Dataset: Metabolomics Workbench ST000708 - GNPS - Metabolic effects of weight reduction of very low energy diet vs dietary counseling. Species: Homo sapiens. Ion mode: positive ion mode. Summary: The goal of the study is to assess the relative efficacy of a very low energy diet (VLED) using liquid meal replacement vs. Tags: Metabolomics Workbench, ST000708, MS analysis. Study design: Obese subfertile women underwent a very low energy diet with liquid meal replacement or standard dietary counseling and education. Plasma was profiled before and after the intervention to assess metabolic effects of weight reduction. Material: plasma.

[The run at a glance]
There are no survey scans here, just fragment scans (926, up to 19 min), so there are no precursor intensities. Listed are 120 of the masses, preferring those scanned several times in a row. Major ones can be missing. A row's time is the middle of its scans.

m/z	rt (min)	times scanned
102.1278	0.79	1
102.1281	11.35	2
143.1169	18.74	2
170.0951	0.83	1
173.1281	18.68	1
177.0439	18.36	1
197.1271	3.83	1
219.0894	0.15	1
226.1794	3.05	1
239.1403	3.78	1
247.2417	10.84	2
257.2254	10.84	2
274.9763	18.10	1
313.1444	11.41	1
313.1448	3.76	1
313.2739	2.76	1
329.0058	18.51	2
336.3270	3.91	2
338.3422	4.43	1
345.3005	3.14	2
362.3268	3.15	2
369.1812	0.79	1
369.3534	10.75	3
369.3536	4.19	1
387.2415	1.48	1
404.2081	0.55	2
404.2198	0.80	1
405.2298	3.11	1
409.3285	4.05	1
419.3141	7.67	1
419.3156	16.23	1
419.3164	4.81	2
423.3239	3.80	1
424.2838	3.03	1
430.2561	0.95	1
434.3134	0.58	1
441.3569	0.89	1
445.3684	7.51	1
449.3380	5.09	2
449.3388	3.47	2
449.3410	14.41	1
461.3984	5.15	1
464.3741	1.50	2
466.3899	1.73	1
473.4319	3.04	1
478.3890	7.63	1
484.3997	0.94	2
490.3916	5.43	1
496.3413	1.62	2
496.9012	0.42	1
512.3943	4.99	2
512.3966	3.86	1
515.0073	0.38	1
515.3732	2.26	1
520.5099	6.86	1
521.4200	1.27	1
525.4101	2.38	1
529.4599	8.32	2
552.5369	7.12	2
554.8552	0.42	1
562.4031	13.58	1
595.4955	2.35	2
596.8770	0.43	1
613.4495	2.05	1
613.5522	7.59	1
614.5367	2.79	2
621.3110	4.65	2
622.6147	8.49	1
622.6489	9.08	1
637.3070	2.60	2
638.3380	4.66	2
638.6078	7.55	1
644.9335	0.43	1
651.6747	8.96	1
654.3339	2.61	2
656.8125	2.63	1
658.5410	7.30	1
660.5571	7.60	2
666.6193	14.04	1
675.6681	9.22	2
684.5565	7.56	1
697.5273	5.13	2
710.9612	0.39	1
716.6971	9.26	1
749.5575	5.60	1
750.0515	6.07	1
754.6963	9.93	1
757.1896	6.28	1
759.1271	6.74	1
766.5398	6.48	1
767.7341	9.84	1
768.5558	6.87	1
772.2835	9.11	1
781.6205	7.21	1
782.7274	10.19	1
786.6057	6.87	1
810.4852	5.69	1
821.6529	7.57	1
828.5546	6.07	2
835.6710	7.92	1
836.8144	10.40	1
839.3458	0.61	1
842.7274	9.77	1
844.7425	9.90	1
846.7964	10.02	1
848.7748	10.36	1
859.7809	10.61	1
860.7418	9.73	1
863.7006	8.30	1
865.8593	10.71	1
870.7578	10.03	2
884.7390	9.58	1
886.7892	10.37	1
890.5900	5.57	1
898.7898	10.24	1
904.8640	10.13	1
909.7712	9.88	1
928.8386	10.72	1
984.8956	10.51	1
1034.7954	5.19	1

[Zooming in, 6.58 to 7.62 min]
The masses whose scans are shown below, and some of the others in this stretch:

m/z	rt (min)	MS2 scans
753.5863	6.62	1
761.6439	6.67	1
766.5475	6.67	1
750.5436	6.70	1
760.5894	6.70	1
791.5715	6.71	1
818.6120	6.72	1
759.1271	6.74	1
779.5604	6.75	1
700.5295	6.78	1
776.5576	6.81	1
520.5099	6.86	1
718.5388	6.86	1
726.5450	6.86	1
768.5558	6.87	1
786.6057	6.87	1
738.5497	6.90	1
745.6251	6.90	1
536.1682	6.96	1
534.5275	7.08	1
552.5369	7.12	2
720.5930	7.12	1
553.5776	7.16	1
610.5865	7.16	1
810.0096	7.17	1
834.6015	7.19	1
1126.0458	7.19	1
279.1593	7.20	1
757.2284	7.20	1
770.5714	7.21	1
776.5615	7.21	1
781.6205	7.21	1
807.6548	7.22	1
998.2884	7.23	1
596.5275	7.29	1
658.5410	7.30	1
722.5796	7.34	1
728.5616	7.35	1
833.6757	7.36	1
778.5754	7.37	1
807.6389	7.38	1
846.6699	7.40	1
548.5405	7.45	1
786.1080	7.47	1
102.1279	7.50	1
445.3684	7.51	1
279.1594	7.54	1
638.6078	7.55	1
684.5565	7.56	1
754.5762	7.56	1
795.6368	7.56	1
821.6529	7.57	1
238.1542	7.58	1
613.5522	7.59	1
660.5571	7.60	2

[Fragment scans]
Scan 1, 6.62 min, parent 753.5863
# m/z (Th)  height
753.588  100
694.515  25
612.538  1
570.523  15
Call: [M+Na]+ of SM 36:1;O2, C41H83N2O6P.
Peak formulas, by exact mass: 694.515 C38H74NNaO6P+ (loss of C3H9N) | 753.588 C41H83N2NaO6P+ precursor

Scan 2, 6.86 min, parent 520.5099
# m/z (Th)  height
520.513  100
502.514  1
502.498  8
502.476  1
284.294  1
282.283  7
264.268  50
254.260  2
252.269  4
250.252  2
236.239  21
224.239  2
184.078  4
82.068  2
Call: Level 3: Cer 34:1;O2 | C34H67NO3 | [M+H-H2O]+.
Peak formulas, by exact mass: 252.269 C17H34N+ | 264.268 C18H34N+ | 502.498 C34H64NO+ (loss of H2O) | 520.513 C34H66NO2+ precursor

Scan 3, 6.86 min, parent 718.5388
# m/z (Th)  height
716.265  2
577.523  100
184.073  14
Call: Composition C39H77NO8P+; not identified further. A better scan would help confirm this.

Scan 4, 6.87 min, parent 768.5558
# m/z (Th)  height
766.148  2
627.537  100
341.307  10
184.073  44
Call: Composition C43H79NO8P+; not identified further.
Peak formulas, by exact mass: 184.073 C5H15NO4P+ | 341.307 C21H41O3+ | 627.537 C41H71O4+

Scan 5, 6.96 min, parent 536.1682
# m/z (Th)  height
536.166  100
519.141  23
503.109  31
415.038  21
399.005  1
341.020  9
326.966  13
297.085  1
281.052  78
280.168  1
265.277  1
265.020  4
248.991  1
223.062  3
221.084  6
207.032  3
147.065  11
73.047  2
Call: Reads as siloxane background ion.

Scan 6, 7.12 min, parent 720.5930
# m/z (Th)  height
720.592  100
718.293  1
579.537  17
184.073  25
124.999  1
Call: Probably PC O-32:0, C40H82NO7P, as [M+H]+.
Peak formulas, by exact mass: 184.073 C5H15NO4P+ | 579.537 C37H71O4+ | 720.592 C40H83NO7P+ precursor

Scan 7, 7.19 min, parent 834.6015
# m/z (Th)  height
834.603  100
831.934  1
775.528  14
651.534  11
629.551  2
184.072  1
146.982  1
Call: Best ion formula, uncertain: C46H86NNaO8P+. Likely class: Glycerophospholipids.
Peak formulas, by exact mass: 146.982 C2H5NaO4P+ | 775.528 C43H77NaO8P+ (loss of C3H9N) | 834.603 C46H86NNaO8P+ precursor

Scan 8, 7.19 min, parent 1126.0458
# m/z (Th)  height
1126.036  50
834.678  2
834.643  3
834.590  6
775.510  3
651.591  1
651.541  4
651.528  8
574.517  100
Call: Composition C70H138N2NaO6+; not identified further. Another ion of the same compound would help confirm this. Much of the strong signal is not assigned to this ion.

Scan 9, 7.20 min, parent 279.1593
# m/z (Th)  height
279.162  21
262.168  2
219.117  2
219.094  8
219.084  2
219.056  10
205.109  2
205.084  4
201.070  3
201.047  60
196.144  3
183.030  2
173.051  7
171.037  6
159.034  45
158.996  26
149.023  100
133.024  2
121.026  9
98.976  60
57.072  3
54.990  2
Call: Likely calcium adduct ion: CaC10H27N2O4+.

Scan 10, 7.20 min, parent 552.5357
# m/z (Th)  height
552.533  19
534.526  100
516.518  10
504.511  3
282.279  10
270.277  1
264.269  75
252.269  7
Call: The fragments point to ceramide: Cer 18:1;O2/17:0, C35H69NO3, [M+H]+.
Peak formulas, by exact mass: 252.269 C17H34N+ | 264.269 C18H34N+ | 282.279 C18H36NO+ | 534.526 C35H68NO2+ (loss of H2O) | 552.533 C35H70NO3+ precursor

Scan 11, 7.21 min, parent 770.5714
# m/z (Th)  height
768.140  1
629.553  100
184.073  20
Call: Composition C43H81NO8P+; not identified further. Likely class: Glycerophospholipids.
Peak formulas, by exact mass: 184.073 C5H15NO4P+ | 629.553 C41H73O4+

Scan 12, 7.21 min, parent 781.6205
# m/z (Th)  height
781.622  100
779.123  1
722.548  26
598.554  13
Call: Ion C43H87N2NaO6P+, likely [M+Na]+ of C43H87N2O6P; structure open. Likely class: Sphingolipids.
Peak formulas, by exact mass: 722.548 C40H78NNaO6P+ (loss of C3H9N) | 781.622 C43H87N2NaO6P+ precursor

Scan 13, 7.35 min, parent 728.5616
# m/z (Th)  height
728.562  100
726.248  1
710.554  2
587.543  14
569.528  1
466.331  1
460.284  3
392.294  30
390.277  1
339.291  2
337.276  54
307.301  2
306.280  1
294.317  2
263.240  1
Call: Tentatively the lipid PE O-36:3 (C41H78NO7P, [M+H]+).
Peak formulas, by exact mass: 307.301 C21H39O+ | 460.284 C23H43NO6P+ | 587.543 C39H71O3+ | 728.562 C41H79NO7P+ precursor

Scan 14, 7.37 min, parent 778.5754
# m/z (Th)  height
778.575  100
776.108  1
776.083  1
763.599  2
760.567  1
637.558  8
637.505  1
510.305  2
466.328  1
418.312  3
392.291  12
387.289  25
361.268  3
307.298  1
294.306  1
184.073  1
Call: Tentatively the lipid PE O-40:6 (C45H80NO7P, [M+H]+).
Peak formulas, by exact mass: 387.289 C25H39O3+ | 392.291 C20H43NO4P+ | 418.312 C29H40NO+ | 637.558 C43H73O3+ | 778.575 C45H81NO7P+ precursor

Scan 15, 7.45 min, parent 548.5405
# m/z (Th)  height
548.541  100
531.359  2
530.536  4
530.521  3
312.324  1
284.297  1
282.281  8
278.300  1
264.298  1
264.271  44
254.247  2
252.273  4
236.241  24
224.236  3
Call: Level 3: Cer 18:1;O2/18:0 | C36H71NO3 | [M+H-H2O]+.
Peak formulas, by exact mass: 224.236 C15H30N+ | 254.247 C16H32NO+ | 282.281 C18H36NO+ | 548.541 C36H70NO2+ precursor

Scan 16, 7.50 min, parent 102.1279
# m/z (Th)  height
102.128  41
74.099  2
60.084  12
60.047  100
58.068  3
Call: Best ion formula, uncertain: C6H16N+. Much of the strong signal is not assigned to this ion.

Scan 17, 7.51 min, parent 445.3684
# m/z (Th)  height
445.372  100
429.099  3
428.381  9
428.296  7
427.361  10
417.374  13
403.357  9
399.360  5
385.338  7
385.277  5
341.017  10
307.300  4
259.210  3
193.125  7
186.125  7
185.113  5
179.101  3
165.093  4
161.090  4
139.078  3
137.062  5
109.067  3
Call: Losses from the precursor: C2H2O to 403.357, CH2O2 to 399.360. No confident formula. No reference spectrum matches.

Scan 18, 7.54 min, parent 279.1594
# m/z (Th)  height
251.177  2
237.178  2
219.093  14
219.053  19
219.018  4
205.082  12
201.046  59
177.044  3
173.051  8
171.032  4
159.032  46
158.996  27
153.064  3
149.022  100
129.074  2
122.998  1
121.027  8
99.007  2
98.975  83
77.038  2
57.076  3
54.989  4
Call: Likely calcium adduct ion: CaC10H27N2O4+.

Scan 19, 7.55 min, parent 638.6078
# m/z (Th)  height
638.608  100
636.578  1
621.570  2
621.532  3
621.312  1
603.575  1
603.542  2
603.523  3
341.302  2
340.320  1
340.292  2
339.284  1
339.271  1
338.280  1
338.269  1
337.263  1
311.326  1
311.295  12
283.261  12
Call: Best ion formula, uncertain: C40H80NO4+.
Peak formulas, by exact mass: 283.261 C18H35O2+ | 311.295 C20H39O2+ | 338.269 C20H36NO3+ | 340.320 C21H42NO2+ | 603.575 C40H75O3+ (loss of H2O + NH3) | 638.608 C40H80NO4+ precursor

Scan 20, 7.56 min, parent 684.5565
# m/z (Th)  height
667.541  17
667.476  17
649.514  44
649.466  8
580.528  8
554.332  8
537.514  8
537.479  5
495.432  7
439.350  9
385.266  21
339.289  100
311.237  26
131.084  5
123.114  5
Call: Best ion formula, uncertain: C43H74NO5+.
Peak formulas, by exact mass: 311.237 C22H31O+ | 339.289 C21H39O3+ | 580.528 C36H70NO4+

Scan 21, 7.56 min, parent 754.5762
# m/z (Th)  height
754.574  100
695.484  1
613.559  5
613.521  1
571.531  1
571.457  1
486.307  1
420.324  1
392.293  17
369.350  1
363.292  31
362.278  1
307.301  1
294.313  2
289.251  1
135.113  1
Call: Tentatively the lipid PE O-38:4 (C43H80NO7P, [M+H]+).
Peak formulas, by exact mass: 363.292 C26H37N+• | 613.521 C40H69O4+ | 613.559 C41H73O3+ | 754.574 C43H81NO7P+ precursor

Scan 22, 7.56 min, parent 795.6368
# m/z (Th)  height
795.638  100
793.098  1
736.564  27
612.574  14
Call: Ion C44H89N2NaO6P+, likely [M+Na]+ of C44H89N2O6P; structure open. Likely class: Sphingolipids.
Peak formulas, by exact mass: 612.574 C41H74NO2+ | 736.564 C41H80NNaO6P+ (loss of C3H9N) | 795.638 C44H89N2NaO6P+ precursor

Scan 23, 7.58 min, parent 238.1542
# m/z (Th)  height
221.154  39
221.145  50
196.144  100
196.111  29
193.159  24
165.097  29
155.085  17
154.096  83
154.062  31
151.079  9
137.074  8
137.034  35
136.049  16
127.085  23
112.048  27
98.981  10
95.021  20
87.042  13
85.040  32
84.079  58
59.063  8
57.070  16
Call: By mass alone: 85.040 C3H5N2O+, 57.070 C4H9+. No confident formula. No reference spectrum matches.

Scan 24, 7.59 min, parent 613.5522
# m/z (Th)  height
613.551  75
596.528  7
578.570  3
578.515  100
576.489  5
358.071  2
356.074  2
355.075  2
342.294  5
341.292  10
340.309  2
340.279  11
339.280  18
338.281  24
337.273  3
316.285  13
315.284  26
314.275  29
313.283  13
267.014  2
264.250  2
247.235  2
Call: Losses from the precursor: H2O + NH3 to 578.515. Ranked ion formulas (unconfirmed): C36H73N2O5+, score 0.60. Assuming C36H73N2O5+: assigned product ions: 596.528 C36H70NO5+, 578.515 C36H68NO4+, 313.283 C18H37N2O2+. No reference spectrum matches.

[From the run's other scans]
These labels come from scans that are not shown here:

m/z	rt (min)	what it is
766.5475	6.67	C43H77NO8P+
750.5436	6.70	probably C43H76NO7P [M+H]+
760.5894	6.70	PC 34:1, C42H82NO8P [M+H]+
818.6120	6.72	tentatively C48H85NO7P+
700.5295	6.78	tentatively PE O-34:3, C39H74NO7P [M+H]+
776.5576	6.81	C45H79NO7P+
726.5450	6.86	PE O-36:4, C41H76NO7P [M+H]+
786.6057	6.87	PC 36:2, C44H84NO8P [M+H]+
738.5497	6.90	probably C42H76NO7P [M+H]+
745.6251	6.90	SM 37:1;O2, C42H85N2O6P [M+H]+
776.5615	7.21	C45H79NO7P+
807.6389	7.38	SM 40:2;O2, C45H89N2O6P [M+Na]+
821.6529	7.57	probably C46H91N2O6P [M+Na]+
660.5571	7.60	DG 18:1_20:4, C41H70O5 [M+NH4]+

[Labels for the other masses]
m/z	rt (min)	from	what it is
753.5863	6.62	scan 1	SM 36:1;O2, C41H83N2O6P [M+Na]+
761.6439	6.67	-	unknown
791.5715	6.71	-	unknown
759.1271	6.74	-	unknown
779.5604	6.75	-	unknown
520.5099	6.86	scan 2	Cer 34:1;O2, C34H67NO3 [M+H-H2O]+
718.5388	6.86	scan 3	probably C39H77NO8P+
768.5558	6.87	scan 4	C43H79NO8P+
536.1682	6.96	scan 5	probably a siloxane background ion
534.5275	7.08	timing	probably [M+H-H2O]+ of the molecule that gives 552.5369 (Cer 18:1;O2/17:0)
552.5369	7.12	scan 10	Cer 18:1;O2/17:0, C35H69NO3 [M+H]+
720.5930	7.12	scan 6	likely PC O-32:0, C40H82NO7P [M+H]+
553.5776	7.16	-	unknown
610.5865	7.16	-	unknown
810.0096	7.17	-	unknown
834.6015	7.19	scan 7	tentatively C46H86NNaO8P+
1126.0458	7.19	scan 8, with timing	probably [2M+Na]+ of the molecule that gives 552.5369 (Cer 18:1;O2/17:0)
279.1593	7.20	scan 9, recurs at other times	probably a calcium adduct ion (perhaps background, or a peak's tail)
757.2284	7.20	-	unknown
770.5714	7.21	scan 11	C43H81NO8P+
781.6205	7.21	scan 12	probably C43H87N2O6P [M+Na]+
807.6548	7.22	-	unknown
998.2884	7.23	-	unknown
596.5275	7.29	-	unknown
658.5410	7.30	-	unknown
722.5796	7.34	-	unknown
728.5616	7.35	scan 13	tentatively PE O-36:3, C41H78NO7P [M+H]+
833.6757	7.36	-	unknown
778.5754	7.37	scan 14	tentatively PE O-40:6, C45H80NO7P [M+H]+
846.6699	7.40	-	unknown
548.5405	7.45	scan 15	Cer 18:1;O2/18:0, C36H71NO3 [M+H-H2O]+
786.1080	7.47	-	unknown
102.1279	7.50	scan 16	tentatively C6H16N+ (the spectrum may be mixed)
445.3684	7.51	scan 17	unknown
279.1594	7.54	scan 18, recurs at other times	probably a calcium adduct ion (perhaps background, or a peak's tail)
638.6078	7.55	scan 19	tentatively C40H80NO4+
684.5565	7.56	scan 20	tentatively C43H74NO5+
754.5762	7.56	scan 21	tentatively PE O-38:4, C43H80NO7P [M+H]+
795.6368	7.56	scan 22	probably C44H89N2O6P [M+Na]+
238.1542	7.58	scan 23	unknown
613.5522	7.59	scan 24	unknown

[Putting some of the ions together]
- At 7.12 min, 3 masses probably come from one molecule, Cer 18:1;O2/17:0 (C35H69NO3): 552.5369 [M+H]+, 534.5275 [M+H-H2O]+ and 1126.0458 [2M+Na]+.